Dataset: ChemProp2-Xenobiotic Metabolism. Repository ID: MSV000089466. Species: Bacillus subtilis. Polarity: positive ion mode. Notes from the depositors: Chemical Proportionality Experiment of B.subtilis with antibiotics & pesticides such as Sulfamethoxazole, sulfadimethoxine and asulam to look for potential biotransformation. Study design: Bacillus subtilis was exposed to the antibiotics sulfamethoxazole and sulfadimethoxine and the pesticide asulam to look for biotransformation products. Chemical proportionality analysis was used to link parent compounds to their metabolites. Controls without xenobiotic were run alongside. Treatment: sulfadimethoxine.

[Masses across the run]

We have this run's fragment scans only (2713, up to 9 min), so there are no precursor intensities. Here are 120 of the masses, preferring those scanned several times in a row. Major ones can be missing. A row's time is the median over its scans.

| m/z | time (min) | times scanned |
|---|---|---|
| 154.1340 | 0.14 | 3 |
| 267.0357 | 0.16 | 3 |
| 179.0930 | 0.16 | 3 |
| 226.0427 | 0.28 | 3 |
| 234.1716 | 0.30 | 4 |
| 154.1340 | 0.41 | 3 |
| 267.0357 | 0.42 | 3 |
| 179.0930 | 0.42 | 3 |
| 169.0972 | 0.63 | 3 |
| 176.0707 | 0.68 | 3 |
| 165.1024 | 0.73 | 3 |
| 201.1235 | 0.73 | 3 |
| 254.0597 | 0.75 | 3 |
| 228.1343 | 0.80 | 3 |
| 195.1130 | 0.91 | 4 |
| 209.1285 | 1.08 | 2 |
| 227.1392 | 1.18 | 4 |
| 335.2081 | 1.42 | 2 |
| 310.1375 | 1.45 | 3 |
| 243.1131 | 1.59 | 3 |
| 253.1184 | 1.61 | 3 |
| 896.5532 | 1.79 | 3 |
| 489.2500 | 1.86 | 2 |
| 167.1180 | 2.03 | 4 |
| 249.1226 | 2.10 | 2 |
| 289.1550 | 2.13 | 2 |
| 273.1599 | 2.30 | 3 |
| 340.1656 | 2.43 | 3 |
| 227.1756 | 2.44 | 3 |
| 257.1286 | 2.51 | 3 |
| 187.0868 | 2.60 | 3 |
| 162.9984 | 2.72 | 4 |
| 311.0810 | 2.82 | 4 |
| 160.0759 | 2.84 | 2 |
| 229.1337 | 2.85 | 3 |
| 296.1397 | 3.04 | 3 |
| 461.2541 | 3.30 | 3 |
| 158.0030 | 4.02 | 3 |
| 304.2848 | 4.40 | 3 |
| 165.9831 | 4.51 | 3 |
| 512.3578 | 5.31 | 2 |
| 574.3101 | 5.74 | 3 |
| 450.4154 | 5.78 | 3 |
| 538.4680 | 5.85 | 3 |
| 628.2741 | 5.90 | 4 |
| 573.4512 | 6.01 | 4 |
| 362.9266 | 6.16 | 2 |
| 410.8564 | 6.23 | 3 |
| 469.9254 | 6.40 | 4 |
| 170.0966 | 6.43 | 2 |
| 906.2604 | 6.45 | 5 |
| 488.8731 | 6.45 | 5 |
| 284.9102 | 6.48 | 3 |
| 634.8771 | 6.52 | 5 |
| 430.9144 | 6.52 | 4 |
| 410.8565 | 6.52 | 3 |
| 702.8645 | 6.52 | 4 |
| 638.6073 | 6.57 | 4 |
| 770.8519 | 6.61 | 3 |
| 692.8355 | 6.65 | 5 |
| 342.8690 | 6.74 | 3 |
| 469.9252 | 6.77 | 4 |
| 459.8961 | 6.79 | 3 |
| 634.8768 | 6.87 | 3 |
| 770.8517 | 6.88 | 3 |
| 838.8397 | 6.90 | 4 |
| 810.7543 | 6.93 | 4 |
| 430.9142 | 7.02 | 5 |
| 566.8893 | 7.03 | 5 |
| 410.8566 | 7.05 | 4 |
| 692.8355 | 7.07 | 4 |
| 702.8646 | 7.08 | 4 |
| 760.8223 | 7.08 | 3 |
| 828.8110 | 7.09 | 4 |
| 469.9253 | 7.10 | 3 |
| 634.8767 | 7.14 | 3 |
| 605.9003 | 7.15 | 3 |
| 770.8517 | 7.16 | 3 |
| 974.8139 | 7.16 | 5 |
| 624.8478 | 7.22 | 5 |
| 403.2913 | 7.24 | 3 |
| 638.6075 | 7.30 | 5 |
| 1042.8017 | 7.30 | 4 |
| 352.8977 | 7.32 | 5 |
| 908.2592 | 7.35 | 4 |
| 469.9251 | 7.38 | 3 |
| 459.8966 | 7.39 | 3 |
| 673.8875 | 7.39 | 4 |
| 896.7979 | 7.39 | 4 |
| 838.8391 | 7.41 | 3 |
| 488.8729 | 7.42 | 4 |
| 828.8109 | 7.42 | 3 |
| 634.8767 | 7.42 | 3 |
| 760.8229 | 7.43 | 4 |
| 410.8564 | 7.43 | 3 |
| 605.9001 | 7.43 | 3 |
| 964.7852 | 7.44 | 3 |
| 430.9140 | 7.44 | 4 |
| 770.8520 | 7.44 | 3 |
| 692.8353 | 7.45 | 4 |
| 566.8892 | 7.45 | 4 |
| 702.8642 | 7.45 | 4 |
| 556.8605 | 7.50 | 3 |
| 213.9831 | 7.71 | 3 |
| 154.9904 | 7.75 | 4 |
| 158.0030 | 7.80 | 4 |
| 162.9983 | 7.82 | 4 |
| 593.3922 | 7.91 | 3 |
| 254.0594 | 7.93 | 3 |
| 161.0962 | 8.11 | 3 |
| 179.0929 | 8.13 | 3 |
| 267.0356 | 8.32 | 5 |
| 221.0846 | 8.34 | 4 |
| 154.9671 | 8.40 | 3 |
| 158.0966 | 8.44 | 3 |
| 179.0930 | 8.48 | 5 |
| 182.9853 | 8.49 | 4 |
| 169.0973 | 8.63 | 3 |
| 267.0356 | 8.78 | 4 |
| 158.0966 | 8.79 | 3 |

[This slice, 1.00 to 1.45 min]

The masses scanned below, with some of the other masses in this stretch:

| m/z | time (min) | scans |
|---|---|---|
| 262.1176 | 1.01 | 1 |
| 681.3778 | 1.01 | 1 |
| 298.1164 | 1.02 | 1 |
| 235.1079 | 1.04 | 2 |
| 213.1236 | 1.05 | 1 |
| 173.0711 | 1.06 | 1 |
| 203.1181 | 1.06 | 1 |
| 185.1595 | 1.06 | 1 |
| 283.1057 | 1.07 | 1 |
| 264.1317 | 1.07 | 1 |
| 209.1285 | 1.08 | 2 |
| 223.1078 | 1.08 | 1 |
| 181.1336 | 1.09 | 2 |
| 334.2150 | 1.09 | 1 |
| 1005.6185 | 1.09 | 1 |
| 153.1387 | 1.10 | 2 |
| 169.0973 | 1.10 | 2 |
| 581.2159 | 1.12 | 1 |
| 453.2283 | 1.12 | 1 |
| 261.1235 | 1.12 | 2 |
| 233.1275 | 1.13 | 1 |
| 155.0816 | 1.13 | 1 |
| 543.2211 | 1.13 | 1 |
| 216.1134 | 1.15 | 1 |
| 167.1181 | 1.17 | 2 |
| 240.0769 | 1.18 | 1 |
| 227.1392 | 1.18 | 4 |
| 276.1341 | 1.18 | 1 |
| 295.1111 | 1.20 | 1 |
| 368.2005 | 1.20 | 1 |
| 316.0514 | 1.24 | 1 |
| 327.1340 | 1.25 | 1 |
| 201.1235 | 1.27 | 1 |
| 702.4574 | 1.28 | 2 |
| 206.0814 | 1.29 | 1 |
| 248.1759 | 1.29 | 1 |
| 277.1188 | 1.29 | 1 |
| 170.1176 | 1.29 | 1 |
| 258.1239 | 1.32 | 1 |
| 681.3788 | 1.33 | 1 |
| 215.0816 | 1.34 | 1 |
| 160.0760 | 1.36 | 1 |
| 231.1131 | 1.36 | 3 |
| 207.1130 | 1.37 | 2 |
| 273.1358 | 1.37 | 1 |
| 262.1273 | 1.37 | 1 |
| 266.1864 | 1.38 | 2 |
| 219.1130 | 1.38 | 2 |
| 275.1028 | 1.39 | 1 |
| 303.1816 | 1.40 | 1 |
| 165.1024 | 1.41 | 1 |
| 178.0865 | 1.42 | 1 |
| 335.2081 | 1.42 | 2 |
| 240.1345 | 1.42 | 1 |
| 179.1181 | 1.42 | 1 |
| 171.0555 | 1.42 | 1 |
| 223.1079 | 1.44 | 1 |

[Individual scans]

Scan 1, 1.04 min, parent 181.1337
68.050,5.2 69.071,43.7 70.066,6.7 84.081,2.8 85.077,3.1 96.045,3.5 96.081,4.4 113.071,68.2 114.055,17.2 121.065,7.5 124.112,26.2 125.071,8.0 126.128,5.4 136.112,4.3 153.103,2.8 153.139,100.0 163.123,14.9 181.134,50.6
The ion is C10H17N2O+.
Annotated peaks:
  181.134: C10H17N2O+ (precursor)
  163.123: C10H15N2+ (H2O lost)
  153.139: C9H17N2+ (CO lost)
  136.112: C9H14N+ (CH3NO lost)
  126.128: C8H16N+ (C2HNO lost)
  125.071: C6H9N2O+ (C4H8 lost)
  124.112: C8H14N+ (C2H3NO lost)
  121.065: C8H9O+ (C2H8N2 lost)
  113.071: C5H9N2O+ (C5H8 lost)
  96.081: C6H10N+ (C4H7NO lost)
  70.066: C4H8N+ (C6H9NO lost)
  69.071: C5H9+ (C5H8N2O lost)
  68.050: C4H6N+ (C6H11NO lost)

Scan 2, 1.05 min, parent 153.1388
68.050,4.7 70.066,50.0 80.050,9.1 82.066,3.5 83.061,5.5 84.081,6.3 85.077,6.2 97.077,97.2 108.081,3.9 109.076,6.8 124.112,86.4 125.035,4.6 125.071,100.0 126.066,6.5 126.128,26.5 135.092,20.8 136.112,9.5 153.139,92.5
The ion is C9H17N2+.
Annotated peaks:
  153.139: C9H17N2+ (precursor)
  136.112: C9H14N+ (NH3 lost)
  126.128: C8H16N+ (HCN lost)
  124.112: C8H14N+ (CH3N lost)
  109.076: C6H9N2+ (C3H8 lost)
  97.077: C5H9N2+ (C4H8 lost)
  85.077: C4H9N2+ (C5H8 lost)
  84.081: C5H10N+ (C4H7N lost)
  83.061: C4H7N2+ (C5H10 lost)
  80.050: C5H6N+ (C4H11N lost)
  70.066: C4H8N+ (C5H9N lost)
  68.050: C4H6N+ (C5H11N lost)

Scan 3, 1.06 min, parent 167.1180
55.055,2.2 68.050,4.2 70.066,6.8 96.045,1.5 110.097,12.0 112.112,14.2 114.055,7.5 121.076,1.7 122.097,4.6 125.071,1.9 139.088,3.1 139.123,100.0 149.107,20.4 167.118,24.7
The ion is C9H15N2O+. May be an in-source fragment.
Annotated peaks:
  167.118: C9H15N2O+ (precursor)
  149.107: C9H13N2+ (H2O lost)
  139.123: C8H15N2+ (CO lost)
  122.097: C8H12N+ (CH3NO lost)
  112.112: C7H14N+ (C2HNO lost)
  110.097: C7H12N+ (C2H3NO lost)
  70.066: C4H8N+ (C5H7NO lost)
  68.050: C4H6N+ (C5H9NO lost)

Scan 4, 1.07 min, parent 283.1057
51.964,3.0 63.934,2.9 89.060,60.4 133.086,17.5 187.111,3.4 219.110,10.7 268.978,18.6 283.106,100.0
Tentatively cyclo(tyrosyl-prolyl), O=C1NC(Cc2ccc(O)cc2)C(=O)N2CCCC12 or a related isomer (C14H16N2O3, [M+Na]+).
Annotated peaks:
  283.106: C14H16N2NaO3+ (precursor)
  187.111: C13H15O+ (CHN2NaO2 lost)

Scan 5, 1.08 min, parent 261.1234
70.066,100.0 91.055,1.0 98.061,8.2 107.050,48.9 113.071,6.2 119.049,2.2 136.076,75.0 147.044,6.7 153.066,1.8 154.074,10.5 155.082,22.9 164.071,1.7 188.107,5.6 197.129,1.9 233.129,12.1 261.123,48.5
cyclo(tyrosyl-prolyl), C14H16N2O3, [M+H]+, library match (level 2). SMILES O=C1C(Cc2ccc(O)cc2)N=C(O)C2CCCN12.
Annotated peaks:
  261.123: C14H17N2O3+ (precursor)
  233.129: C13H17N2O2+ (CO lost)
  188.107: C12H14NO+ (C2H3NO2 lost)
  155.082: C7H11N2O2+ (piece *C1N=C(O)C2CCCN2C1=O)
  154.074: C7H10N2O2+•
  147.044: C9H7O2+ (C5H10N2O lost)
  136.076: C8H10NO+ tyrosine immonium
  119.049: C8H7O+ (C6H10N2O2 lost)
  113.071: C5H9N2O+ (C9H8O2 lost)
  107.050: C7H7O+ hydroxybenzyl
  98.061: C5H8NO+ (C9H9NO2 lost)
  70.066: C4H8N+ pyrrolinium (proline/pyrrolidine immonium)

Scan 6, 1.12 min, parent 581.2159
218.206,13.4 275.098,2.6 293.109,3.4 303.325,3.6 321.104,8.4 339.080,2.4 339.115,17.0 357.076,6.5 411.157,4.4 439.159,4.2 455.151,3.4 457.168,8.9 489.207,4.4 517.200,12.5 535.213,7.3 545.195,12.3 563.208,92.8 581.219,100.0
Mass differences fit 2 H2O to 545.195, CH2O2 + H2O to 517.200. Formula: undetermined. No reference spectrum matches.

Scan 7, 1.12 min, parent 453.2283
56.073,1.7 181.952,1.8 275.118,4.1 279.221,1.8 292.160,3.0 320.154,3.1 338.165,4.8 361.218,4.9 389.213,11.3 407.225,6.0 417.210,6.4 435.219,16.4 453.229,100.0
Mass differences fit H2O to 435.219, CH2O2 to 407.225, CH2O2 + H2O to 389.213. Formula: undetermined. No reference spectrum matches.

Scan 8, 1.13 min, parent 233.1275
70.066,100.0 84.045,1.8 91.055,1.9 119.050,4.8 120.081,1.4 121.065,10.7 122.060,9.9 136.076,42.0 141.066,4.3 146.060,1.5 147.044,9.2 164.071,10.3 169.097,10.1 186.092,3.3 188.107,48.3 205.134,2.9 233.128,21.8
The ion is C13H17N2O2+.
Annotated peaks:
  233.128: C13H17N2O2+ (precursor)
  188.107: C12H14NO+ (CH3NO lost)
  169.097: C8H13N2O2+ (C5H4 lost)
  164.071: C9H10NO2+ (C4H7N lost)
  147.044: C9H7O2+ (C4H10N2 lost)
  141.066: C6H9N2O2+ (C7H8 lost)
  136.076: C8H10NO+ (C5H7NO lost)
  122.060: C7H8NO+ (C6H9NO lost)
  121.065: C8H9O+ (C5H8N2O lost)
  119.050: C8H7O+ (C5H10N2O lost)
  70.066: C4H8N+ (C9H9NO2 lost)

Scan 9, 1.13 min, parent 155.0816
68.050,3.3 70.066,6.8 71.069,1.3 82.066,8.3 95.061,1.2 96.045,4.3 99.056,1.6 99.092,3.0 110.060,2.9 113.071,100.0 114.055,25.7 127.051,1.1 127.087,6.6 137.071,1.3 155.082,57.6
The ion is C7H11N2O2+.
Annotated peaks:
  155.082: C7H11N2O2+ (precursor)
  127.087: C6H11N2O+ (CO lost)
  114.055: C5H8NO2+ (C2H3N lost)
  113.071: C5H9N2O+ (C2H2O lost)
  96.045: C5H6NO+ (C2H5NO lost)
  82.066: C5H8N+ (C2H3NO2 lost)
  70.066: C4H8N+ (C3H3NO2 lost)

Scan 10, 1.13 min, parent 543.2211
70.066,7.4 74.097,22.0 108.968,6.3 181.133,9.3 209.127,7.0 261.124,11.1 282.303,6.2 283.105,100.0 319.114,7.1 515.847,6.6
Elutes with scan 4, and together they fit one molecule, C14H16N2O3, as [M+Na]+ there and [2M+Na]+ here. That would make the ion C28H32N4NaO6+.
Annotated peaks:
  261.124: C14H17N2O3+
  209.127: C9H18N2NaO2+
  181.133: C10H17N2O+
  74.097: C4H12N+
  70.066: C4H8N+

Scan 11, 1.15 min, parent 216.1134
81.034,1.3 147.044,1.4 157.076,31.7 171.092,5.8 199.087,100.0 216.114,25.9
The ion is C12H14N3O+.
Annotated peaks:
  216.114: C12H14N3O+ (precursor)
  199.087: C12H11N2O+ (NH3 lost)
  171.092: C11H11N2+ (CH3NO lost)
  157.076: C10H9N2+ (C2H5NO lost)

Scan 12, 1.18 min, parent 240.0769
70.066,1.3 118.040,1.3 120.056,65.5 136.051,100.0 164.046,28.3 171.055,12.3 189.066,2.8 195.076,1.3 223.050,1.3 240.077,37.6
Likely formula C13H9N3O2 ([M+H]+, ion C13H10N3O2+).
Annotated peaks:
  240.077: C13H10N3O2+ (precursor)
  171.055: C10H7N2O+ (C3H3NO lost)
  164.046: C7H6N3O2+ (C6H4 lost)
  136.051: C6H6N3O+ (C7H4O lost)
  120.056: C6H6N3+ (C7H4O2 lost)

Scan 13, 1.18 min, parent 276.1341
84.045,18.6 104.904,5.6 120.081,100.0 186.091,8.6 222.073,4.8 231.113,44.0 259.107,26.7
The ion is C14H18N3O3+.
Annotated peaks:
  259.107: C14H15N2O3+ (NH3 lost)
  231.113: C13H15N2O2+ (CH3NO lost)
  120.081: C8H10N+ (C6H8N2O3 lost)
  84.045: C4H6NO+ (C10H12N2O2 lost)

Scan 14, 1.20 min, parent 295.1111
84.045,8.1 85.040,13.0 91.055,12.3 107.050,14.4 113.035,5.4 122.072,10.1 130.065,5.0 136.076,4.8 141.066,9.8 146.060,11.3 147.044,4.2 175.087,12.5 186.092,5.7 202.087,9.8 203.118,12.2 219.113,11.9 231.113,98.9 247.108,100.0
Likely formula C14H18N2O3S ([M+H]+, ion C14H19N2O3S+). Likely class: Carboxylic acids and derivatives.
Annotated peaks:
  247.108: C13H15N2O3+ (CH4S lost)
  231.113: C13H15N2O2+ (CH4OS lost)
  219.113: C12H15N2O2+ (C2H4OS lost)
  203.118: C12H15N2O+ (C2H4O2S lost)
  202.087: C12H12NO2+ (C2H7NOS lost)
  186.092: C12H12NO+ (C2H7NO2S lost)
  175.087: C10H11N2O+ (C4H8O2S lost)
  147.044: C9H7O2+ (C5H12N2OS lost)
  146.060: C9H8NO+ (C5H11NO2S lost)
  141.066: C6H9N2O2+ (C8H10OS lost)
  136.076: C8H10NO+ (C6H9NO2S lost)
  130.065: C9H8N+ (C5H11NO3S lost)
  113.035: C4H5N2O2+ (C10H14OS lost)
  107.050: C7H7O+ (C7H12N2O2S lost)
  91.055: C7H7+
  85.040: C3H5N2O+
  84.045: C4H6NO+

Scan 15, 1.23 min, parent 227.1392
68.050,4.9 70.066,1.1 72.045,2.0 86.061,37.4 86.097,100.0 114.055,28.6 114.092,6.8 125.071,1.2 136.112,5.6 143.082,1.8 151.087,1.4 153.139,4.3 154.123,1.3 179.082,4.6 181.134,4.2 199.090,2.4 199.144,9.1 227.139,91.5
Neutral formula C11H18N2O3 ([M+H]+); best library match cyclo(L-Leu-L-4-Hyp), SMILES CC(C)CC1NC(=O)C2CC(O)CN2C1=O. Regioisomers cannot be ruled out by MS2.
Annotated peaks:
  227.139: C11H19N2O3+ (precursor)
  199.144: C10H19N2O2+ (CO lost)
  181.134: C10H17N2O+ (CH2O2 lost)
  153.139: C9H17N2+ (C2H2O3 lost)
  143.082: C6H11N2O2+ (C5H8O lost)
  136.112: C9H14N+ (C2H5NO3 lost)
  114.092: C6H12NO+ (C5H7NO2 lost)
  114.055: C5H8NO2+ (C6H11NO lost)
  86.097: C5H12N+ (C6H7NO3 lost)
  86.061: C4H8NO+ (C7H11NO2 lost)
  68.050: C4H6N+ (C7H13NO3 lost)

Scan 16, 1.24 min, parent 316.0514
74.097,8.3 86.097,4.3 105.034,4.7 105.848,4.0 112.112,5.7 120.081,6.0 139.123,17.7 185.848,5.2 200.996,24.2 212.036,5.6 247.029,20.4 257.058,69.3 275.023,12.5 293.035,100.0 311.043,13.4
Reads as iron adduct ion (FeC14H16N2O3+).

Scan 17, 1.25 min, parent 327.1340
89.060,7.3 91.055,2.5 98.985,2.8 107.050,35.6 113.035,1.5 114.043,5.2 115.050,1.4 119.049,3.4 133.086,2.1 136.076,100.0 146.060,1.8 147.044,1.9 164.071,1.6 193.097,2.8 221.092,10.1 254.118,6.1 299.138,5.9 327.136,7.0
[M+H]+ of C18H18N2O4; probably O=C1NC(Cc2ccc(O)cc2)C(=O)NC1Cc1ccc(O)cc1 or a near isomer. Likely class: Carboxylic acids and derivatives.
Annotated peaks:
  327.136: C18H19N2O4+ (precursor)
  254.118: C16H16NO2+ (C2H3NO2 lost)
  221.092: C11H13N2O3+ (C7H6O lost)
  136.076: C8H10NO+ (C10H9NO3 lost)
  107.050: C7H7O+

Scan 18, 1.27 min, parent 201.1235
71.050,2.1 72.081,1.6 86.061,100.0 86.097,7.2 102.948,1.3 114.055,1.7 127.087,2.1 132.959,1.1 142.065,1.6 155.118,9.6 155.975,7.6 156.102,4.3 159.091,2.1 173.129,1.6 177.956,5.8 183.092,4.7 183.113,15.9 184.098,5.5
The ion is C9H17N2O3+.
Annotated peaks:
  184.098: C9H14NO3+ (NH3 lost)
  183.113: C9H15N2O2+ (H2O lost)
  156.102: C8H14NO2+ (CH3NO lost)
  155.118: C8H15N2O+ (CH2O2 lost)
  86.097: C5H12N+ (C4H5NO3 lost)
  86.061: C4H8NO+ (C5H9NO2 lost)

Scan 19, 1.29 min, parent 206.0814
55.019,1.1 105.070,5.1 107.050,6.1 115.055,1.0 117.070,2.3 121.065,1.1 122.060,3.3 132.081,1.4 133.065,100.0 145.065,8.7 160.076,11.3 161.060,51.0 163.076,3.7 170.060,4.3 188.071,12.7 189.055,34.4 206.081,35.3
The ion is C11H12NO3+.
Annotated peaks:
  206.081: C11H12NO3+ (precursor)
  189.055: C11H9O3+ (NH3 lost)
  188.071: C11H10NO2+ (H2O lost)
  170.060: C11H8NO+ (2 H2O lost)
  161.060: C10H9O2+ (CH3NO lost)
  160.076: C10H10NO+ (CH2O2 lost)
  145.065: C10H9O+ (CH3NO2 lost)
  133.065: C9H9O+ (C2H3NO2 lost)
  107.050: C7H7O+ (C4H5NO2 lost)
  105.070: C8H9+ (C3H3NO3 lost)

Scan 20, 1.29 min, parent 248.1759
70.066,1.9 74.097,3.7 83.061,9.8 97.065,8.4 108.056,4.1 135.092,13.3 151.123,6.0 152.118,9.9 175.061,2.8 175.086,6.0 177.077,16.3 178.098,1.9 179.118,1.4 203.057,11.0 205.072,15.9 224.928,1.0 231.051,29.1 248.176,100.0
Ion formula probably C14H22N3O+. This ion alone may not settle the call.

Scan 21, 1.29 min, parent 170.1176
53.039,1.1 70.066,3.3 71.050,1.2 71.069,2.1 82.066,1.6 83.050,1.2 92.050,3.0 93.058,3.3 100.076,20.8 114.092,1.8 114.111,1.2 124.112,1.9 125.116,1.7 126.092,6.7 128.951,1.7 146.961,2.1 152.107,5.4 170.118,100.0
Likely formula C9H15NO2 ([M+H]+, ion C9H16NO2+).
Annotated peaks:
  170.118: C9H16NO2+ (precursor)
  152.107: C9H14NO+ (H2O lost)
  126.092: C7H12NO+ (C2H4O lost)
  124.112: C8H14N+ (CH2O2 lost)
  114.092: C6H12NO+ (C3H4O lost)
  100.076: C5H10NO+ (C4H6O lost)
  93.058: C6H7N+•
  92.050: C6H6N+
  83.050: C5H7O+ (C4H9NO lost)
  82.066: C5H8N+ (C4H8O2 lost)
  71.050: C4H7O+ (C5H9NO lost)
  70.066: C4H8N+ (C5H8O2 lost)
  53.039: C4H5+ (C5H11NO2 lost)

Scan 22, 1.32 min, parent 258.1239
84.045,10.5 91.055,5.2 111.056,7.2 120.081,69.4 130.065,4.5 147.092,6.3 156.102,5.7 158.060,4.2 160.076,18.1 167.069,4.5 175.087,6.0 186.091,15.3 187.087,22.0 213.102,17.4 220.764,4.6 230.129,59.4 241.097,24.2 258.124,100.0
The ion is C14H16N3O2+.
Annotated peaks:
  258.124: C14H16N3O2+ (precursor)
  241.097: C14H13N2O2+ (NH3 lost)
  230.129: C13H16N3O+ (CO lost)
  213.102: C13H13N2O+ (CH3NO lost)
  187.087: C11H11N2O+ (C3H5NO lost)
  186.091: C12H12NO+ (C2H4N2O lost)
  175.087: C10H11N2O+ (C4H5NO lost)
  160.076: C10H10NO+ (C4H6N2O lost)
  158.060: C10H8NO+ (C4H8N2O lost)
  147.092: C9H11N2+ (C5H5NO2 lost)
  130.065: C9H8N+ (C5H8N2O2 lost)
  120.081: C8H10N+ (C6H6N2O2 lost)
  111.056: C5H7N2O+ (C9H9NO lost)
  91.055: C7H7+ (C7H9N3O2 lost)
  84.045: C4H6NO+ (C10H10N2O lost)

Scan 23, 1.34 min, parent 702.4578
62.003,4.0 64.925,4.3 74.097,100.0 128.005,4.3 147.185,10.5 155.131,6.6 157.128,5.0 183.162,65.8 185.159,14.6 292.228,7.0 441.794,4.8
Ranked ion formulas (unconfirmed): C40H64NO9+ 0.52. If right, neutral C40H63NO9, [M+H]+. Under C40H64NO9+: fragments: 292.228 C18H30NO2+, 74.097 C4H12N+, 62.003 C4N+. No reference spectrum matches.

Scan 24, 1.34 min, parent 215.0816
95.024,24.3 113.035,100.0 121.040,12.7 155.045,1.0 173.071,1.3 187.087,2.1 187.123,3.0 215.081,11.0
Likely formula C12H10N2O2 ([M+H]+, ion C12H11N2O2+).
Annotated peaks:
  215.081: C12H11N2O2+ (precursor)
  121.040: C6H5N2O+ (C6H6O lost)
  113.035: C4H5N2O2+ (C8H6 lost)
  95.024: C4H3N2O+ (C8H8O lost)
Chance of each structure for C12H10N2O2 [M+H]+:
  0.16 O=C(C=Cc1ccc(O)cc1)c1cnc[nH]1 (in silico)
  0.84 other

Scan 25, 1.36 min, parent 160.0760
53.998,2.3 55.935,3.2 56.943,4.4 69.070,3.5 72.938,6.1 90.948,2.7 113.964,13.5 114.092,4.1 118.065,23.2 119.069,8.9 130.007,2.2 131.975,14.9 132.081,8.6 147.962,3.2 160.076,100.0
[M+H]+ of C10H9NO; probably Indole-3-acetaldehyde, O=CCc1c[nH]c2ccccc12 or a near isomer.

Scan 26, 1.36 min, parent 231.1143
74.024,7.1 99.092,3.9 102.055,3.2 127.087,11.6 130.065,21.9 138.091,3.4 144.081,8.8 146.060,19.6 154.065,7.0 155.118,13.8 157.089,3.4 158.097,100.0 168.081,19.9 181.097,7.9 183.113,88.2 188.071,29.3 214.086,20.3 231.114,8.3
By mass alone: 158.097 C11H12N+, 155.118 C8H15N2O+, 144.081 C10H10N+, 130.065 C9H8N+, 74.024 C2H4NO2+. Formula: undetermined. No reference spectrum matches.

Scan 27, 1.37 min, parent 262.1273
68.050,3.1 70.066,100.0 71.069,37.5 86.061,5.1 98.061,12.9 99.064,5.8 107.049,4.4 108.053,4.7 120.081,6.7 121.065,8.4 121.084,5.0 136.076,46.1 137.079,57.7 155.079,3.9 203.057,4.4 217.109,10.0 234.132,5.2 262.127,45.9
Tentatively cyclo(tyrosyl-prolyl), O=C1NC(Cc2ccc(O)cc2)C(=O)N2CCCC12 or a related isomer (C14H16N2O3, [M+H]+). The selected precursor is its M+1 isotope peak.

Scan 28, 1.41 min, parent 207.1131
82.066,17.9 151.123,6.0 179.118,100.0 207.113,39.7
The ion is C11H15N2O2+.
Annotated peaks:
  207.113: C11H15N2O2+ (precursor)
  179.118: C10H15N2O+ (CO lost)
  151.123: C9H15N2+ (C2O2 lost)
  82.066: C5H8N+ (C6H7NO2 lost)
Chance of each structure for C11H16N2O3 [M+H-H2O]+:
  0.13 O=C(O)C1CCCN1C(=O)C1=NCCCC1 (in silico)
  0.87 other

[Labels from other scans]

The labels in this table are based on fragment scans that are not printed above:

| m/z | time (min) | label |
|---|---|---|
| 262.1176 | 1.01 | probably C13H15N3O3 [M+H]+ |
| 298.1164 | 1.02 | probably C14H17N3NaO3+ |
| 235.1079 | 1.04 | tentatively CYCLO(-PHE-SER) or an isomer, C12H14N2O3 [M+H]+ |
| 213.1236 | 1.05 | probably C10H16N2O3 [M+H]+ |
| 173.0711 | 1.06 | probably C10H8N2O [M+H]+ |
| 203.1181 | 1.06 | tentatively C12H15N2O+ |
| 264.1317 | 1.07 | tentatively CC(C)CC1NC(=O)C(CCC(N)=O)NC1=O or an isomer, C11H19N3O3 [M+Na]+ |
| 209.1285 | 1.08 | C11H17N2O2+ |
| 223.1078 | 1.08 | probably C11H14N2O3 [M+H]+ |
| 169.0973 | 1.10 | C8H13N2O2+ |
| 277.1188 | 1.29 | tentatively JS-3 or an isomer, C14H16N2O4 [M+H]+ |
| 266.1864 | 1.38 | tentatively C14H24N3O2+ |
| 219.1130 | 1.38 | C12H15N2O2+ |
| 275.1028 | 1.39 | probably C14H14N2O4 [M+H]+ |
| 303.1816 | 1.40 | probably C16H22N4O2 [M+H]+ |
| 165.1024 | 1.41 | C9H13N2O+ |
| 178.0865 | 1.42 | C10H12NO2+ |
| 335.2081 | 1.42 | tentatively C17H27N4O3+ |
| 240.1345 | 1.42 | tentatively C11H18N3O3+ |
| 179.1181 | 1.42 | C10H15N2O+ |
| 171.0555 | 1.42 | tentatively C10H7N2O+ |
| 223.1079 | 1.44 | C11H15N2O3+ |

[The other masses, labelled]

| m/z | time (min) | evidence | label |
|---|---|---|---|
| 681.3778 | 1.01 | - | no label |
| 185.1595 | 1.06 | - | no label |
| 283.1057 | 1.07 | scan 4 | tentatively cyclo(tyrosyl-prolyl) or an isomer, C14H16N2O3 [M+Na]+ |
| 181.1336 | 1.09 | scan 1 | C10H17N2O+ |
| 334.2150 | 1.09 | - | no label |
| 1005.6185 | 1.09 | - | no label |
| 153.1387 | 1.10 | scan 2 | C9H17N2+ |
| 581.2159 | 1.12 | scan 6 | no label |
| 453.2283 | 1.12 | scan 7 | no label |
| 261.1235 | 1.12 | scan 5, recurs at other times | putatively cyclo(tyrosyl-prolyl), C14H16N2O3 [M+H]+ (perhaps background, or a peak's tail) |
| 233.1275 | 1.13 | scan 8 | C13H17N2O2+ |
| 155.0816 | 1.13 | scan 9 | C7H11N2O2+ |
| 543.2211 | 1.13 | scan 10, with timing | probably [2M+Na]+ of the molecule that gives 283.1057 (tentatively cyclo(tyrosyl-prolyl) or an isomer) |
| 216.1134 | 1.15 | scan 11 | C12H14N3O+ |
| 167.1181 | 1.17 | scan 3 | C9H15N2O+ |
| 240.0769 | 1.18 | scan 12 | probably C13H9N3O2 [M+H]+ |
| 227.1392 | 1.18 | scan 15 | putatively cyclo(L-Leu-L-4-Hyp) or an isomer, C11H18N2O3 [M+H]+ |
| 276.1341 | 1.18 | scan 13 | C14H18N3O3+ |
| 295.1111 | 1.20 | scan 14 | probably C14H18N2O3S [M+H]+ |
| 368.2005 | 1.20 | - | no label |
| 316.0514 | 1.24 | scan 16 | probably an iron adduct ion |
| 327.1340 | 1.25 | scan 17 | likely O=C1NC(Cc2ccc(O)cc2)C(=O)NC1Cc1ccc(O)cc1 or an isomer, C18H18N2O4 [M+H]+ |
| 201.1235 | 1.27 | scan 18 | C9H17N2O3+ |
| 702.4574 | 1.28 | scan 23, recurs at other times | no label (perhaps background, or a peak's tail) |
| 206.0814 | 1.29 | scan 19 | C11H12NO3+ |
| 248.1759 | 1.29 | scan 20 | tentatively C14H22N3O+ |
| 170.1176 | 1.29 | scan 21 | probably C9H15NO2 [M+H]+ |
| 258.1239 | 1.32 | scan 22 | C14H16N3O2+ |
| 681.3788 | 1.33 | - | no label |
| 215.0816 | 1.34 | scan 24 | probably C12H10N2O2 [M+H]+ |
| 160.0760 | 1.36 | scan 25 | likely Indole-3-acetaldehyde or an isomer, C10H9NO [M+H]+ |
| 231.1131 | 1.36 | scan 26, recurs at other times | no label (perhaps background, or a peak's tail) |
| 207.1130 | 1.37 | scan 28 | C11H15N2O2+ |
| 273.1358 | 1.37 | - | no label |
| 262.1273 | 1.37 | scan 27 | perhaps an isotope peak of C14H17N2O3+ |

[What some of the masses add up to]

- At 1.07 min, 2 masses probably come from one molecule, tentatively cyclo(tyrosyl-prolyl) or an isomer (C14H16N2O3): 283.1057 [M+Na]+ and 543.2211 [2M+Na]+.